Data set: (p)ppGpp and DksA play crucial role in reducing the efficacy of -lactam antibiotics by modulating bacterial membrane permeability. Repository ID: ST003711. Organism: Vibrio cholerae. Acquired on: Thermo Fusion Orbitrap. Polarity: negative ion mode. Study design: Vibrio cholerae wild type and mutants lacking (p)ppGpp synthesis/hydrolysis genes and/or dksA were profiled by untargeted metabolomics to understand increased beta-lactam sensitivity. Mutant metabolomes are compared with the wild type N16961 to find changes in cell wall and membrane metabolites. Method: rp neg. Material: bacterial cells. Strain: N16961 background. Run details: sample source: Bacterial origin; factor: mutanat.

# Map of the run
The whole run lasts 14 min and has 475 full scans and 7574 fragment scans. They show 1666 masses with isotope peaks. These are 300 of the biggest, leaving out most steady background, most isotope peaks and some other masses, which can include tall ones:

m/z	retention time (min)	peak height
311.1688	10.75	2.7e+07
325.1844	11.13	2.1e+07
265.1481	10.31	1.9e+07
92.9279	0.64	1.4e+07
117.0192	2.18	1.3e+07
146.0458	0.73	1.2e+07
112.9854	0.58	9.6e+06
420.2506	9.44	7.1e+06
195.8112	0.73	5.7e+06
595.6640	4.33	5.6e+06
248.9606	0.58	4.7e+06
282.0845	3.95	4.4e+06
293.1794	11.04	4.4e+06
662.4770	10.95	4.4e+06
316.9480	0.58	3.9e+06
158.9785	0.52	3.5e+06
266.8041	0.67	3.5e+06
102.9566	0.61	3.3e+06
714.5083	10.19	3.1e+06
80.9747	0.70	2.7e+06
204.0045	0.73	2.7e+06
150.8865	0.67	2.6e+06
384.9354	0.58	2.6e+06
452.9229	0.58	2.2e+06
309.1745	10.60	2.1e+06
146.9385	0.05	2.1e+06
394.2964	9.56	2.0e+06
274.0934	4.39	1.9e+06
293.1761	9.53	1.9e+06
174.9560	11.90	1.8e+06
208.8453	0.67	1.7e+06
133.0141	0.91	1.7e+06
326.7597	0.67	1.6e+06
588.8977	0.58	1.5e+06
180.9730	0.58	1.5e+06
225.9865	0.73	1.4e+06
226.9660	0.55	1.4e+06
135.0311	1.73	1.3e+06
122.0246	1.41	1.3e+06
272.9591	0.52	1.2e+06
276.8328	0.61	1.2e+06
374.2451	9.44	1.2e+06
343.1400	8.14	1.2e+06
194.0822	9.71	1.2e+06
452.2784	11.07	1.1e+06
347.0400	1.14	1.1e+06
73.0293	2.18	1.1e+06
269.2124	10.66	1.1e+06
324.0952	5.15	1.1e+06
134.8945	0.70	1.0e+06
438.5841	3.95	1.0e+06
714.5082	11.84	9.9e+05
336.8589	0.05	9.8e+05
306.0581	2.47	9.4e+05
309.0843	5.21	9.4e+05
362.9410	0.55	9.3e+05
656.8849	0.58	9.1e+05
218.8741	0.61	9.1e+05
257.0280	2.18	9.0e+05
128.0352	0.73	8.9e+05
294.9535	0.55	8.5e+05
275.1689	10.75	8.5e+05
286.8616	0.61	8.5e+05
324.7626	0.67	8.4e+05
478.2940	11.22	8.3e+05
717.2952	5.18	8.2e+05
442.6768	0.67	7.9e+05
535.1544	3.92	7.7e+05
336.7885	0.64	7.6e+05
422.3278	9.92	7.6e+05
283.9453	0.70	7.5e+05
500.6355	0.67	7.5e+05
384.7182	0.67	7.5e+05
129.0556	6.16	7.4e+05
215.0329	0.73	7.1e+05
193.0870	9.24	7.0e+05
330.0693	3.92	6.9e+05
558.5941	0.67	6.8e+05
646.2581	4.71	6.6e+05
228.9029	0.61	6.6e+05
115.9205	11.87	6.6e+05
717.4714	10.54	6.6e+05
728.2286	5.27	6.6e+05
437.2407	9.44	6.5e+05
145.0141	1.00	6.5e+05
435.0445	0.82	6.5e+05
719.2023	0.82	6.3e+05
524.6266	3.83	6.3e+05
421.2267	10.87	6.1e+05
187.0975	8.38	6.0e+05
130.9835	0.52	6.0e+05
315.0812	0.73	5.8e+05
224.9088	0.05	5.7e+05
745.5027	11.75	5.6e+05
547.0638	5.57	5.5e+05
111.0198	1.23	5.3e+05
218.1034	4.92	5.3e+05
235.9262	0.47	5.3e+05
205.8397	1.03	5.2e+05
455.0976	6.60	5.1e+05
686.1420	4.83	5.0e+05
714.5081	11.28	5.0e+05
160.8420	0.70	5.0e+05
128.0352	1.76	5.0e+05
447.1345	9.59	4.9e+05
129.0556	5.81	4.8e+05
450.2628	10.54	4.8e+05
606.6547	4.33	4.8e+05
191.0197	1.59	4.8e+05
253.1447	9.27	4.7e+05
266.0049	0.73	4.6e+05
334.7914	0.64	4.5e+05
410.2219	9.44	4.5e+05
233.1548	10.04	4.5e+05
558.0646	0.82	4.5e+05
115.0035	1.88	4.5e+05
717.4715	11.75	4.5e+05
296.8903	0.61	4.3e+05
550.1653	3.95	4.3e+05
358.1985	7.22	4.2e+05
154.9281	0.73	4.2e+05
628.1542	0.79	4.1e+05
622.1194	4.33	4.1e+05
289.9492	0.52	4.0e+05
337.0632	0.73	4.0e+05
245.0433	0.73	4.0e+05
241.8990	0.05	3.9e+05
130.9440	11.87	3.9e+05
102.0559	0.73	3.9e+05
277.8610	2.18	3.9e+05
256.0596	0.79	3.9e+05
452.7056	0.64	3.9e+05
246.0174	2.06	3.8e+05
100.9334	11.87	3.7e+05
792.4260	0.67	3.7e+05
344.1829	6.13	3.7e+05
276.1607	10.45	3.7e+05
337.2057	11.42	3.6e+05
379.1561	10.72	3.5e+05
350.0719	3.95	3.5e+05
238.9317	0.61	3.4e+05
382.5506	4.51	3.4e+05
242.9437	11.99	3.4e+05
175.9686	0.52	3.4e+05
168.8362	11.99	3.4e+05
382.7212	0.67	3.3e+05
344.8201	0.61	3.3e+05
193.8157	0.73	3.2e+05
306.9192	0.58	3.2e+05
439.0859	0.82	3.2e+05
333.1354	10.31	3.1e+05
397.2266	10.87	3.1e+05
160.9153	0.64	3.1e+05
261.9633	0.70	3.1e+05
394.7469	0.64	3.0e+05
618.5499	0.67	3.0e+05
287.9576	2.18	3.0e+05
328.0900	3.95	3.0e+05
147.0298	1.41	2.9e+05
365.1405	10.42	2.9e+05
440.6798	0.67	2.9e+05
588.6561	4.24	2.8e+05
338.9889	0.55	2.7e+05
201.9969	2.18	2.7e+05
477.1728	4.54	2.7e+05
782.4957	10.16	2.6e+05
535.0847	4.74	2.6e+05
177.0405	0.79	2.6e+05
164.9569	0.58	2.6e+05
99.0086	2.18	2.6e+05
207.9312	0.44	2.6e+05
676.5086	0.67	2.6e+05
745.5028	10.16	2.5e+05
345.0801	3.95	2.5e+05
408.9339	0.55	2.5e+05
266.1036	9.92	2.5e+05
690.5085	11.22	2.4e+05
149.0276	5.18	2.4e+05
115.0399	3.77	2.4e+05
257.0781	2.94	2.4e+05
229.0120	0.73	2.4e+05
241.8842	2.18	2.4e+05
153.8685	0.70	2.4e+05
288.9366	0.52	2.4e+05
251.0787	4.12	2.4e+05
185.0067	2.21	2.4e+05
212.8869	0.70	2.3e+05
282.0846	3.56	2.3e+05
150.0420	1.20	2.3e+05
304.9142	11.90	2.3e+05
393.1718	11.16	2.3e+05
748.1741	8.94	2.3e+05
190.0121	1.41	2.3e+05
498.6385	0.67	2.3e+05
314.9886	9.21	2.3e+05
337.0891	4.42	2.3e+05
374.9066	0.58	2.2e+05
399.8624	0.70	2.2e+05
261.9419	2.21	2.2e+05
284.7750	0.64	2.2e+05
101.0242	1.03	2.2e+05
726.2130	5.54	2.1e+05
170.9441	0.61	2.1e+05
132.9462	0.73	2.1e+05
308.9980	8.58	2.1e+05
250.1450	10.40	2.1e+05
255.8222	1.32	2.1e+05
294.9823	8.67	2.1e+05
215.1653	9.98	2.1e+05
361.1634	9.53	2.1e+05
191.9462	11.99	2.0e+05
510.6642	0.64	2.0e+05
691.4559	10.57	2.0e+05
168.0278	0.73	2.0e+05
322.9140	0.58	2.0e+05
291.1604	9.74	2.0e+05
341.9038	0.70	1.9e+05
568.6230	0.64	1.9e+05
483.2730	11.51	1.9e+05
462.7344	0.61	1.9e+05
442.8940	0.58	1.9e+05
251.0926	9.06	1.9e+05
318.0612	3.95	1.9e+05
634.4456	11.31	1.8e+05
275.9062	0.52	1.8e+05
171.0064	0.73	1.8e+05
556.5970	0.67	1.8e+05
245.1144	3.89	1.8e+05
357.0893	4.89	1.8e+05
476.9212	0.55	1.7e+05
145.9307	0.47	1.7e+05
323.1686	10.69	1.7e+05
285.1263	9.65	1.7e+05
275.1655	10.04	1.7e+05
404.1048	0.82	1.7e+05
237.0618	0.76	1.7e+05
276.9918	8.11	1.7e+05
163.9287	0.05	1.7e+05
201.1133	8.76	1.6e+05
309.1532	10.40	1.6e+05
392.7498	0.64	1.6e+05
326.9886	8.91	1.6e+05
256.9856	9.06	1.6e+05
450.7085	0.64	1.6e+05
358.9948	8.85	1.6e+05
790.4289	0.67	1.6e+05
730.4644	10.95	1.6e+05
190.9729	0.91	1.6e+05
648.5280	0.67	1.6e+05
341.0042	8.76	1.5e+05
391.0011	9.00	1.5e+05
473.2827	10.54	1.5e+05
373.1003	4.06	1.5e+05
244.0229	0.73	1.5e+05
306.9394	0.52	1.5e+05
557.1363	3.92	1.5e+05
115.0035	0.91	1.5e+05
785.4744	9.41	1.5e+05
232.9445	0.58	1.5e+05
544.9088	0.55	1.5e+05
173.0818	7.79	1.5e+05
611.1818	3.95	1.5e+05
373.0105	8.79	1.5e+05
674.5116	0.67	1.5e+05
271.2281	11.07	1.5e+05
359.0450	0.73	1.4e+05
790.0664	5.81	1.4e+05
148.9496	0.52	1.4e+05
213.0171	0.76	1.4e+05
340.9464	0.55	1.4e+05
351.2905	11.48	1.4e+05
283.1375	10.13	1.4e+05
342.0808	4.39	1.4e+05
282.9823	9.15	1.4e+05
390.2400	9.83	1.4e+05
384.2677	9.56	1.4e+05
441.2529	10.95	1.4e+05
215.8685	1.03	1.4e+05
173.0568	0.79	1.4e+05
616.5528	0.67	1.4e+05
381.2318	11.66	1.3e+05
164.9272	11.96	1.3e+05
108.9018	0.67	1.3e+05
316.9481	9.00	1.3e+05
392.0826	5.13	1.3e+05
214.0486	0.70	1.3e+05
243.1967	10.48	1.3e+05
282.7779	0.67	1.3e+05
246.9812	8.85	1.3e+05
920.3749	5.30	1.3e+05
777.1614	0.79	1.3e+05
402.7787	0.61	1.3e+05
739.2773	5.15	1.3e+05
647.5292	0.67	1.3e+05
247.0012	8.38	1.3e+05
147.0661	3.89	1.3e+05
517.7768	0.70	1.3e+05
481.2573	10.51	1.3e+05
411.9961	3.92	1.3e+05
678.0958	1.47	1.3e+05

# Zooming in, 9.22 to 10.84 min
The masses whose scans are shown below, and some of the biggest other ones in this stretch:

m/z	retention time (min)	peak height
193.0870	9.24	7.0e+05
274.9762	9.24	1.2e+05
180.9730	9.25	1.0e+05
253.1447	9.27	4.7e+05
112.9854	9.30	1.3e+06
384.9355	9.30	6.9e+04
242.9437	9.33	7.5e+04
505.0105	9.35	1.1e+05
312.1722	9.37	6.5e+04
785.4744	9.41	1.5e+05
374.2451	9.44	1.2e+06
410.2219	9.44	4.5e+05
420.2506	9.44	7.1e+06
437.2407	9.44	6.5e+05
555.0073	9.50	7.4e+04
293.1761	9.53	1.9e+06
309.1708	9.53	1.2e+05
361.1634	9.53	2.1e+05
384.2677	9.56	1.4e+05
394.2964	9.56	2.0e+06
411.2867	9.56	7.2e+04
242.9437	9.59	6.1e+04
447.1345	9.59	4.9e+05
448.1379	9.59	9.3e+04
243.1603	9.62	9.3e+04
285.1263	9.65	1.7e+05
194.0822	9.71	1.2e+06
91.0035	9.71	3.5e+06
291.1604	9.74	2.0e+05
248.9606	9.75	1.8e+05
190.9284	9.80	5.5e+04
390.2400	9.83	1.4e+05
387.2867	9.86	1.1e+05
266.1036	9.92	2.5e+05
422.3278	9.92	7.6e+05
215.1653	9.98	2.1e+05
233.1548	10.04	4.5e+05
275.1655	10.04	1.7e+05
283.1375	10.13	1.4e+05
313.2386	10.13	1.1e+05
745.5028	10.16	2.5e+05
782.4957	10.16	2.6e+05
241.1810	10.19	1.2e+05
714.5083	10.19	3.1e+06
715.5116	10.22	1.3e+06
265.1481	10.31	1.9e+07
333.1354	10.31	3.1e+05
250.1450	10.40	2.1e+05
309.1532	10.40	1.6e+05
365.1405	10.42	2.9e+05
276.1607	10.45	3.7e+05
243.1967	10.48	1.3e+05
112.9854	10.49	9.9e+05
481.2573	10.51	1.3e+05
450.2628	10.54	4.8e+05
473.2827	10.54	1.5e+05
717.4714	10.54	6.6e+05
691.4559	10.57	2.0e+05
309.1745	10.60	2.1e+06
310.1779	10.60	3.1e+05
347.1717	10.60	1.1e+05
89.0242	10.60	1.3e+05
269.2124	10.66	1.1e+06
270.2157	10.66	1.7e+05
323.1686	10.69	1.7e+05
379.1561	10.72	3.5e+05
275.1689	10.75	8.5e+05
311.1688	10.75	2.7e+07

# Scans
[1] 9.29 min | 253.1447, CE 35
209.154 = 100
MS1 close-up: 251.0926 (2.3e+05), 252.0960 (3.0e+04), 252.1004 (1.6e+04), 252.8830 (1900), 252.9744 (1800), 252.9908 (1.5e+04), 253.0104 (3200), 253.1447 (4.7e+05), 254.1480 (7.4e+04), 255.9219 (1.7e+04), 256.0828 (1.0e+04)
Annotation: Likely formula C14H22O4 ([M-H]-, ion C14H21O4-).
Peak assignments: 209.154 C13H21O2- loss of CO2
Candidates for C14H22O4 [M-H]-, with the chance of each: C=C1C(=O)OC(CCCCCCCC)C1C(=O)O, p=30% | something else, p=70%

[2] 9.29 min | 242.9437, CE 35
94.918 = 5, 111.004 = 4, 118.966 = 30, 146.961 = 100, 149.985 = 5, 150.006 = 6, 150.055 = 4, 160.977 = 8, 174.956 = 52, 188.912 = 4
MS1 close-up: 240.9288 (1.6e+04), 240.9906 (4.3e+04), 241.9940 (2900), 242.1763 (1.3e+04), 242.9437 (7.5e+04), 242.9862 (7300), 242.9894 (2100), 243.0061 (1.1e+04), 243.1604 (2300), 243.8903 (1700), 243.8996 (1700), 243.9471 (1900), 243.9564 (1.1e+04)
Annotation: Reads as inorganic or metal-containing ion. This scan alone may not settle the call.

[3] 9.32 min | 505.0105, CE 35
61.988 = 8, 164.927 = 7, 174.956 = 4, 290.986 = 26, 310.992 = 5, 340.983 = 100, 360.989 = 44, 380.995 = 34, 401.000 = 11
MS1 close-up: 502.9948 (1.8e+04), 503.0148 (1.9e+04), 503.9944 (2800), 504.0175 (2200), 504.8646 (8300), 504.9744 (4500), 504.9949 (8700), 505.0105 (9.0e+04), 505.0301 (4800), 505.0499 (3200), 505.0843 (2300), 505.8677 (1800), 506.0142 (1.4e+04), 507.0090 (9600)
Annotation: Reads as inorganic or metal-containing ion.

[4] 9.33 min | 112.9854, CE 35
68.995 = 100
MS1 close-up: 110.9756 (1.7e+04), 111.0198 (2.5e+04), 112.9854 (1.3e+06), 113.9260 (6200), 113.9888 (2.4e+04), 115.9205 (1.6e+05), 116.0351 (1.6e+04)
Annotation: Likely Trifluoroacetic acid, O=C(O)C(F)(F)F (C2HF3O2, [M-H]-). Class: Carboxylic acids and derivatives.
Peak assignments: 68.995 CF3- loss of CO2
Candidates for C2HF3O2 [M-H]-, with the chance of each: Trifluoroacetic acid, O=C(O)C(F)(F)F, p=81% | something else, p=19%

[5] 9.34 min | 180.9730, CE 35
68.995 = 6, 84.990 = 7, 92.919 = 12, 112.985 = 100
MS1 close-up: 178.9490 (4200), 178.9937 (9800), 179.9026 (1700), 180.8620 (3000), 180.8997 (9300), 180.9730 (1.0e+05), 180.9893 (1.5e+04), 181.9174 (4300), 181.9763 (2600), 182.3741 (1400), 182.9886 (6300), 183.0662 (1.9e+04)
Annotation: Likely Trifluoroacetic acid, O=C(O)C(F)(F)F (C2HF3O2, [M-H+HCOONa]-). Another ion of the same compound would help confirm this.
Peak assignments: 68.995 CF3- | 84.990 CF3O- loss of C2HNaO3 | 112.985 C2F3O2- loss of CHNaO2

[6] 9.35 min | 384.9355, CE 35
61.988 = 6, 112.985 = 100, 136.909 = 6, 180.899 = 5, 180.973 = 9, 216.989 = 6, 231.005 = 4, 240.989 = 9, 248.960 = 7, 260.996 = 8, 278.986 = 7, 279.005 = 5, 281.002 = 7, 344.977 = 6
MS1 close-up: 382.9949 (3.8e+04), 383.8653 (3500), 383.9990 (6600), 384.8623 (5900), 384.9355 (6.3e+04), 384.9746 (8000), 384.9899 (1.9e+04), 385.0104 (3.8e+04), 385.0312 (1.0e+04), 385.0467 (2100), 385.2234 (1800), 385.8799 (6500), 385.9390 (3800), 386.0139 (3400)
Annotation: Reads as salt cluster ion (C6O6F9Na2-). The spectrum may be mixed.

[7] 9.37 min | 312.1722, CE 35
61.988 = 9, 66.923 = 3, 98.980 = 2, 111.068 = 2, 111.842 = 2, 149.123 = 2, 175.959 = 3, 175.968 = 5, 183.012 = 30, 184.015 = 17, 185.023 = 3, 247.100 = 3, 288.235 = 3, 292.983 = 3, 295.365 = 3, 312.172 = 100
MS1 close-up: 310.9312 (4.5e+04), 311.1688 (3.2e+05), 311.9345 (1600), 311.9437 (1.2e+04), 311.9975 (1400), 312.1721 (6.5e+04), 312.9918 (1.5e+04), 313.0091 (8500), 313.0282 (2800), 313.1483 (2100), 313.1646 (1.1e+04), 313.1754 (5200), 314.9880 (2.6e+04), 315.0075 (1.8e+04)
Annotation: Composition C17H27O3S-; not identified further. What was isolated is the M+1 isotope of that ion.

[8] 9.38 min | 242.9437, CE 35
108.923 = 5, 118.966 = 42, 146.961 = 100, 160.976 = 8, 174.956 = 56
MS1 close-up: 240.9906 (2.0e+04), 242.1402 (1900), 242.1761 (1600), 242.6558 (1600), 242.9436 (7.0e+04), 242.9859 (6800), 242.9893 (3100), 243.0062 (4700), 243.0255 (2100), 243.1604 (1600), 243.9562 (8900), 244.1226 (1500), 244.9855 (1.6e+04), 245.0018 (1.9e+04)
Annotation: Reads as inorganic or metal-containing ion. This scan alone may not settle the call.

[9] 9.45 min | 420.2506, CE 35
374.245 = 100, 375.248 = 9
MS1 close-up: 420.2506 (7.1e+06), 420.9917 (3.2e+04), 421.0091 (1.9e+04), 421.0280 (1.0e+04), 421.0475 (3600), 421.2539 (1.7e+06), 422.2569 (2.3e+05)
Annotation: Composition C22H34N3O5-; not identified further. Class: Benzene and substituted derivatives.
Peak assignments: 374.245 C21H32N3O3- loss of CH2O2

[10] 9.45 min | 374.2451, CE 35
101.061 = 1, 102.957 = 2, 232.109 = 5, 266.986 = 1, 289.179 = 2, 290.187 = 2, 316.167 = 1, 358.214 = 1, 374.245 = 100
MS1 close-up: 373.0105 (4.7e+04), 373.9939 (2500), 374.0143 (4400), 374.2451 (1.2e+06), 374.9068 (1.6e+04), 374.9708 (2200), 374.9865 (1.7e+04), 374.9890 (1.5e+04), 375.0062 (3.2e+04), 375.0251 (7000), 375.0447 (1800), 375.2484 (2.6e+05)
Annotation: Elutes with scan 9, and the two masses fit one molecule, C21H33N3O3, as [M+HCOO]- there and [M-H]- here. [M-H]- of C21H33N3O3; best candidate, uncertain: CC(C)(C)C(=O)Nc1cc(NC(=O)C(C)(C)C)cc(NC(=O)C(C)(C)C)c1. Class: Benzene and substituted derivatives.
Peak assignments: 101.061 C5H9O2- | 232.109 C12H14N3O2- | 289.179 C16H23N3O2-• | 290.187 C16H24N3O2- loss of C5H8O | 316.167 C17H22N3O3- loss of C4H10 | 358.214 C20H28N3O3- loss of CH4 | 374.245 C21H32N3O3- (precursor)
Candidates for C21H33N3O3 [M-H]-, with the chance of each: CC(C)(C)C(=O)Nc1cc(NC(=O)C(C)(C)C)cc(NC(=O)C(C)(C)C)c1, p=64% | CC(C)(C)C(=O)Nc1ccc(NC(=O)C(C)(C)C)c(NC(=O)C(C)(C)C)c1, p=3% | something else, p=33%

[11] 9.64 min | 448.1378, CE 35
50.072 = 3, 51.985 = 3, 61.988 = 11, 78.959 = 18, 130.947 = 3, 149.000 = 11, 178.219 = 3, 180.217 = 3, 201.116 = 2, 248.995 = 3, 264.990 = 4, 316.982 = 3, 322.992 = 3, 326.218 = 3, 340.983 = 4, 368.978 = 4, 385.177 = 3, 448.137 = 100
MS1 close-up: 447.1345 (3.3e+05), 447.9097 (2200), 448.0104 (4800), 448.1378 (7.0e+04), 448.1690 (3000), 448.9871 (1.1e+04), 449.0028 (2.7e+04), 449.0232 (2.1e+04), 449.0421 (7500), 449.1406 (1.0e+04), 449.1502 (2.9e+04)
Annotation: Candidate ion formulas, none certain: C18H27NO10P-, score 0.37.

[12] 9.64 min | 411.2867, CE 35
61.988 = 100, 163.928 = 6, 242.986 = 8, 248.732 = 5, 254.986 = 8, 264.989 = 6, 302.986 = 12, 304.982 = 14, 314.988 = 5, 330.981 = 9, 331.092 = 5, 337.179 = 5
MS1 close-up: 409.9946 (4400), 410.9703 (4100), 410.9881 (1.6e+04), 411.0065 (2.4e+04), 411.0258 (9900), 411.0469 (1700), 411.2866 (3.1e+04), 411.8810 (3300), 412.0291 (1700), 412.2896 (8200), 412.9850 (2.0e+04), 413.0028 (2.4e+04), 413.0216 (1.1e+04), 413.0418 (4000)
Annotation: Candidate ion formulas, none certain: C22H39N2O5-, score 0.32. The spectrum may be mixed.

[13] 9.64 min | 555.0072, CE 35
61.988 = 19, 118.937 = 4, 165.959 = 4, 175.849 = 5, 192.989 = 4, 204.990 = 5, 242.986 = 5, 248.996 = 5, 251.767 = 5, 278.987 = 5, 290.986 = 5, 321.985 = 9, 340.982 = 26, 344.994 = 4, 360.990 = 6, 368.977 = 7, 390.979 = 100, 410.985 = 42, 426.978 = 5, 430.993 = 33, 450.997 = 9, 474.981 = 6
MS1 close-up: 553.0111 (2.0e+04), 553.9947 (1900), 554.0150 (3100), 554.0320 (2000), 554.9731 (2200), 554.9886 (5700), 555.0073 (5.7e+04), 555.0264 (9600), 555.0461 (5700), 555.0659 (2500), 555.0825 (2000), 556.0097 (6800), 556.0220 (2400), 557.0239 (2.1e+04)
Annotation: Reads as inorganic or metal-containing ion.

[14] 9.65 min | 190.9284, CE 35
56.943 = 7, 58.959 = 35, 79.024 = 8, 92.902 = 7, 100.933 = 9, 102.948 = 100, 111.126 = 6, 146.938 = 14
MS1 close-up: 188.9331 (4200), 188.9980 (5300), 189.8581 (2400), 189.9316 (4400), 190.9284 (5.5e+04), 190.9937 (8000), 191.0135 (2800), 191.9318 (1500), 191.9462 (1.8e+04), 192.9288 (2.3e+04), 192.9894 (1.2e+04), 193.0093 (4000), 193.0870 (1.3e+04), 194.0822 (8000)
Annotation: Reads as inorganic or metal-containing ion.

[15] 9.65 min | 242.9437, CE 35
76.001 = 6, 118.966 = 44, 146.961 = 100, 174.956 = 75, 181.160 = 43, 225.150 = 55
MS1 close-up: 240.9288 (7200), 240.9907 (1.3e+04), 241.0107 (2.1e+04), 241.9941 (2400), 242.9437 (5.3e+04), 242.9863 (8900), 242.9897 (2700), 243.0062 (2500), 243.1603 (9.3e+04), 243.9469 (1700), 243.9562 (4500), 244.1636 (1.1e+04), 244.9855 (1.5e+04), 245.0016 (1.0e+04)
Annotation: Reads as inorganic or metal-containing ion. This scan alone may not settle the call. The spectrum may be mixed.

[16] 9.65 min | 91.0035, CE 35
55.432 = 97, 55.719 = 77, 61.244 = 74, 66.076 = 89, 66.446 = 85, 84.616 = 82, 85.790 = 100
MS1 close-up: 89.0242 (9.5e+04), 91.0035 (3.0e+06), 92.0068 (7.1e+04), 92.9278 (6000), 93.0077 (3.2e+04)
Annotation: Reads as inorganic or metal-containing ion. This scan alone may not settle the call.

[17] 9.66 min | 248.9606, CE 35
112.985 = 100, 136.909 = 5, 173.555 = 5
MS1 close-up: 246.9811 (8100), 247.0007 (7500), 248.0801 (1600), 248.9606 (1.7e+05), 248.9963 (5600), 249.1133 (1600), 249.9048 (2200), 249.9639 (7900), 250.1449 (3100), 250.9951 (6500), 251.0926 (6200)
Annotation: Reads as inorganic or metal-containing ion. This scan alone may not settle the call.

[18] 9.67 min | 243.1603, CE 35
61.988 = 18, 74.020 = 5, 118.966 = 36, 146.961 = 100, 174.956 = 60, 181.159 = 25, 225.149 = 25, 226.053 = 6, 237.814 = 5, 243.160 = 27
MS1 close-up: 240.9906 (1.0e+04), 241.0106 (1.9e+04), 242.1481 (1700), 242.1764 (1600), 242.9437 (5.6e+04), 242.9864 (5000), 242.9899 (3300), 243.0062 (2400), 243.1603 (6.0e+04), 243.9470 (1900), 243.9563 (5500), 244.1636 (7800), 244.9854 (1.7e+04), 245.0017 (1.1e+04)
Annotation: Composition C13H23O4-; not identified further. Some main peaks are unassigned, so the spectrum may be mixed. The spectrum may be mixed.

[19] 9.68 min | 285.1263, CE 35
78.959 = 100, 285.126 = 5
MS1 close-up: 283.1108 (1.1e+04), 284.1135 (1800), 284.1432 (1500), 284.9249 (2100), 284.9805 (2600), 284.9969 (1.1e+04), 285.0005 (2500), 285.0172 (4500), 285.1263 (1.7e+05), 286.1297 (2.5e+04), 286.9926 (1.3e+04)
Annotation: Likely formula C14H23O4P ([M-H]-, ion C14H22O4P-).
Peak assignments: 78.959 O3P- | 285.126 C14H22O4P- (precursor)

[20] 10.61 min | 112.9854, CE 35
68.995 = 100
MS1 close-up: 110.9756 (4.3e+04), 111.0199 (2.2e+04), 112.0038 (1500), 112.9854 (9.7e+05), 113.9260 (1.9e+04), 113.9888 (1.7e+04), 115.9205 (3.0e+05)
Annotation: Likely Trifluoroacetic acid, O=C(O)C(F)(F)F (C2HF3O2, [M-H]-). Class: Carboxylic acids and derivatives. This scan alone may not settle the call.
Peak assignments: 68.995 CF3- loss of CO2
Candidates for C2HF3O2 [M-H]-, with the chance of each: Trifluoroacetic acid, O=C(O)C(F)(F)F, p=77% | something else, p=23%

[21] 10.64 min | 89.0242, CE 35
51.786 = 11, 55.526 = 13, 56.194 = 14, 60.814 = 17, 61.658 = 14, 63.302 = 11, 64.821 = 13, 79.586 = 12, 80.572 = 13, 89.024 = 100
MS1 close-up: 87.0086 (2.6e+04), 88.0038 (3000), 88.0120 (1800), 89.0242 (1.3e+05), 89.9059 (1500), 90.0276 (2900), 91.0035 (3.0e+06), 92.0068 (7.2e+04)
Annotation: Ion formula probably C3H5O3-. May be an in-source fragment. Some main peaks are unassigned, so the spectrum may be mixed.

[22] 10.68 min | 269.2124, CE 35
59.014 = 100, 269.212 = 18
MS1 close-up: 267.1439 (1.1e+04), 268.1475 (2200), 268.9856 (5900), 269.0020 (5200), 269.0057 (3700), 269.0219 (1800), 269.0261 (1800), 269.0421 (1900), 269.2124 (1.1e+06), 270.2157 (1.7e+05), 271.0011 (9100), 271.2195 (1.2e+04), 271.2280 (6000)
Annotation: Composition C16H29O3-; not identified further. This scan alone may not settle the call.
Peak assignments: 59.014 C2H3O2- | 269.212 C16H29O3- (precursor)

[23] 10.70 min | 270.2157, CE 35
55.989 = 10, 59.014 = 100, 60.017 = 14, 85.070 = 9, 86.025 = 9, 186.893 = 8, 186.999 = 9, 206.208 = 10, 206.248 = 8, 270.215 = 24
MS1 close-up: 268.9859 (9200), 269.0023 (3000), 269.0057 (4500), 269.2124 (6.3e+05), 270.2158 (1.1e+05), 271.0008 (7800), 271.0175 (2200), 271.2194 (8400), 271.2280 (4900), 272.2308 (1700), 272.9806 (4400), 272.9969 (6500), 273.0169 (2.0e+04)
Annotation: Composition C16H29O3-; not identified further. What was isolated is the M+1 isotope of that ion.

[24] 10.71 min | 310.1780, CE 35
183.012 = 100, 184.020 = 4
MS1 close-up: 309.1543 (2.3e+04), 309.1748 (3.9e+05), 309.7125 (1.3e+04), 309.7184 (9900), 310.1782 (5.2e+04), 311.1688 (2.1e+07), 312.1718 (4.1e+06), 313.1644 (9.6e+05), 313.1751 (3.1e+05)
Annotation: Ion formula probably C14H29O5S-. What was isolated is the M+1 isotope of that ion.

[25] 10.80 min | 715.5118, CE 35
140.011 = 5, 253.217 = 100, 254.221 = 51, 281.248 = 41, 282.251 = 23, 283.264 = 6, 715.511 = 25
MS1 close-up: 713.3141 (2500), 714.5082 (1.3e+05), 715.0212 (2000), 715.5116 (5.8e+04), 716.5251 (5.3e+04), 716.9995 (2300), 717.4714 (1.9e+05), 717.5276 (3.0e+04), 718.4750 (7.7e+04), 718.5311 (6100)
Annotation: [M-H]- of PE 34:2, C39H74NO8P. What was isolated is the M+1 isotope of that ion.

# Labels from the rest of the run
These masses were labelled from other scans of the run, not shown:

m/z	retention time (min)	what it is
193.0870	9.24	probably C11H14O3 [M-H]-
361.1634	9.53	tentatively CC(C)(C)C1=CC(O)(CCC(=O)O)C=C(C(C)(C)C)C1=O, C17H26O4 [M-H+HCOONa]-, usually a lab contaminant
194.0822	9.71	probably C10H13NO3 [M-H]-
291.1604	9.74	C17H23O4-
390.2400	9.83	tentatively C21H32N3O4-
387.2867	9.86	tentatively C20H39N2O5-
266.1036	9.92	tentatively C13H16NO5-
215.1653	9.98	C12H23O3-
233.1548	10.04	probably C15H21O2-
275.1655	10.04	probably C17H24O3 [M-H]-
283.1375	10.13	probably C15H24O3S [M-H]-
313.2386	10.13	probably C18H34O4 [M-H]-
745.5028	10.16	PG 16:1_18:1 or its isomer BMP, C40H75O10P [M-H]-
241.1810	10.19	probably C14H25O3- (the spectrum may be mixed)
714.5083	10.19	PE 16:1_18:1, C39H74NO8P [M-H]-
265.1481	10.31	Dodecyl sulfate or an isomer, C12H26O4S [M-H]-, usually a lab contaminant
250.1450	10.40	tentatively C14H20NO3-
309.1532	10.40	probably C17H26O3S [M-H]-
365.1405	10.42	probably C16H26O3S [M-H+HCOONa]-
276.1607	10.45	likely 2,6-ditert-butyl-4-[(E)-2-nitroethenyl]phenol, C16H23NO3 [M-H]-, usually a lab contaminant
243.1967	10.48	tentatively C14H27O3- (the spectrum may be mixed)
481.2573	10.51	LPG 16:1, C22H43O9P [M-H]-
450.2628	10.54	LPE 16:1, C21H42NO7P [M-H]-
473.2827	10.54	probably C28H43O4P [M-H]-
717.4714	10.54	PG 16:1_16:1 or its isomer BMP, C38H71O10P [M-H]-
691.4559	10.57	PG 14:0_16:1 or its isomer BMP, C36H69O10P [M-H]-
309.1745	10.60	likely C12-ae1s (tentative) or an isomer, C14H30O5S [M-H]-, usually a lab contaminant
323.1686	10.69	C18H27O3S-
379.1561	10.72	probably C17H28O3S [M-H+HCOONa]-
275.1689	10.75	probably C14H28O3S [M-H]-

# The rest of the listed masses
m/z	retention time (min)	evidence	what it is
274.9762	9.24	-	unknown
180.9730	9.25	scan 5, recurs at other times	likely Trifluoroacetic acid, C2HF3O2 [M-H+HCOONa]-, usually a lab contaminant (perhaps background, or a peak's tail)
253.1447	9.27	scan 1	probably C14H22O4 [M-H]-
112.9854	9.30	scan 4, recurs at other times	likely Trifluoroacetic acid, C2HF3O2 [M-H]-, usually a lab contaminant (perhaps background, or a peak's tail)
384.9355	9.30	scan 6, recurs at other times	probably a salt cluster ion (perhaps background, or a peak's tail)
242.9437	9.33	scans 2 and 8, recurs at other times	probably an inorganic or metal-containing ion (perhaps background, or a peak's tail)
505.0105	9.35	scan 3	probably an inorganic or metal-containing ion
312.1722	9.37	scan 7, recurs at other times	perhaps an isotope peak of C17H27O3S- (perhaps background, or a peak's tail)
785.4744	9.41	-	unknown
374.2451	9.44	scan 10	tentatively CC(C)(C)C(=O)Nc1cc(NC(=O)C(C)(C)C)cc(NC(=O)C(C)(C)C)c1, C21H33N3O3 [M-H]-, usually a lab contaminant
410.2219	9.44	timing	probably [M+Cl]- of the molecule that gives 374.2451 (C21H33N3O3), usually a lab contaminant
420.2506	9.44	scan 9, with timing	probably [M+HCOO]- of the molecule that gives 374.2451 (C21H33N3O3), usually a lab contaminant
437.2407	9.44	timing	probably [M+NO3]- of the molecule that gives 374.2451 (C21H33N3O3), usually a lab contaminant
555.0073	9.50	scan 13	probably an inorganic or metal-containing ion
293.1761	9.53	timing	probably [M-H]- of the molecule that gives 361.1634 (tentatively CC(C)(C)C1=CC(O)(CCC(=O)O)C=C(C(C)(C)C)C1=O), usually a lab contaminant
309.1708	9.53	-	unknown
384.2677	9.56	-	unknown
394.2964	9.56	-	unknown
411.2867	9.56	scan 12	unknown
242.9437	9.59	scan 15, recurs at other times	probably an inorganic or metal-containing ion (perhaps background, or a peak's tail)
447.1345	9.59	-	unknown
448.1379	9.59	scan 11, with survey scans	probably an isotope peak of 447.1345
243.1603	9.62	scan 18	probably C13H23O4- (the spectrum may be mixed)
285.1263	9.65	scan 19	probably C14H23O4P [M-H]-
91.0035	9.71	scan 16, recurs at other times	probably an inorganic or metal-containing ion (perhaps background, or a peak's tail)
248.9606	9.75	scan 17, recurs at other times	probably an inorganic or metal-containing ion (perhaps background, or a peak's tail)
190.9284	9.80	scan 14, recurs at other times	probably an inorganic or metal-containing ion (perhaps background, or a peak's tail)
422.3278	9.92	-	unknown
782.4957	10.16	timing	probably [M-H+HCOONa]- of the molecule that gives 714.5083 (PE 16:1_18:1)
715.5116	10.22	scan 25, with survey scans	probably an isotope peak of 714.5083
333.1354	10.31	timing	probably [M-H+HCOONa]- of the molecule that gives 265.1481 (Dodecyl sulfate or an isomer), usually a lab contaminant
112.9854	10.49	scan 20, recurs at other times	likely Trifluoroacetic acid, C2HF3O2 [M-H]-, usually a lab contaminant (perhaps background, or a peak's tail)
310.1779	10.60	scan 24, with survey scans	probably an isotope peak of 309.1745
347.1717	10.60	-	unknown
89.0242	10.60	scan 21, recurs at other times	tentatively C3H5O3- (the spectrum may be mixed) (perhaps background, or a peak's tail)
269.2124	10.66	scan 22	probably C16H29O3-
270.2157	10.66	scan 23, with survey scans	probably an isotope peak of 269.2124
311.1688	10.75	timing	probably [M-H]- of the molecule that gives 379.1561 (C17H28O3S)

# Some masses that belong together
- At 9.44 min, 4 masses probably come from one molecule, tentatively CC(C)(C)C(=O)Nc1cc(NC(=O)C(C)(C)C)cc(NC(=O)C(C)(C)C)c1 (C21H33N3O3), usually a lab contaminant: 374.2451 [M-H]-, 420.2506 [M+HCOO]-, 410.2219 [M+Cl]- and 437.2407 [M+NO3]-.
- At 9.53 min, 2 masses probably come from one molecule, tentatively CC(C)(C)C1=CC(O)(CCC(=O)O)C=C(C(C)(C)C)C1=O (C17H26O4), usually a lab contaminant: 361.1634 [M-H+HCOONa]- and 293.1761 [M-H]-.
- At 10.19 min, 2 masses probably come from one molecule, PE 16:1_18:1 (C39H74NO8P): 714.5083 [M-H]- and 782.4957 [M-H+HCOONa]-.
- At 10.31 min, 2 masses probably come from one molecule, Dodecyl sulfate or an isomer (C12H26O4S), usually a lab contaminant: 265.1481 [M-H]- and 333.1354 [M-H+HCOONa]-.
- At 10.72 min, 2 masses probably come from one molecule, C17H28O3S: 379.1561 [M-H+HCOONa]- and 311.1688 [M-H]-.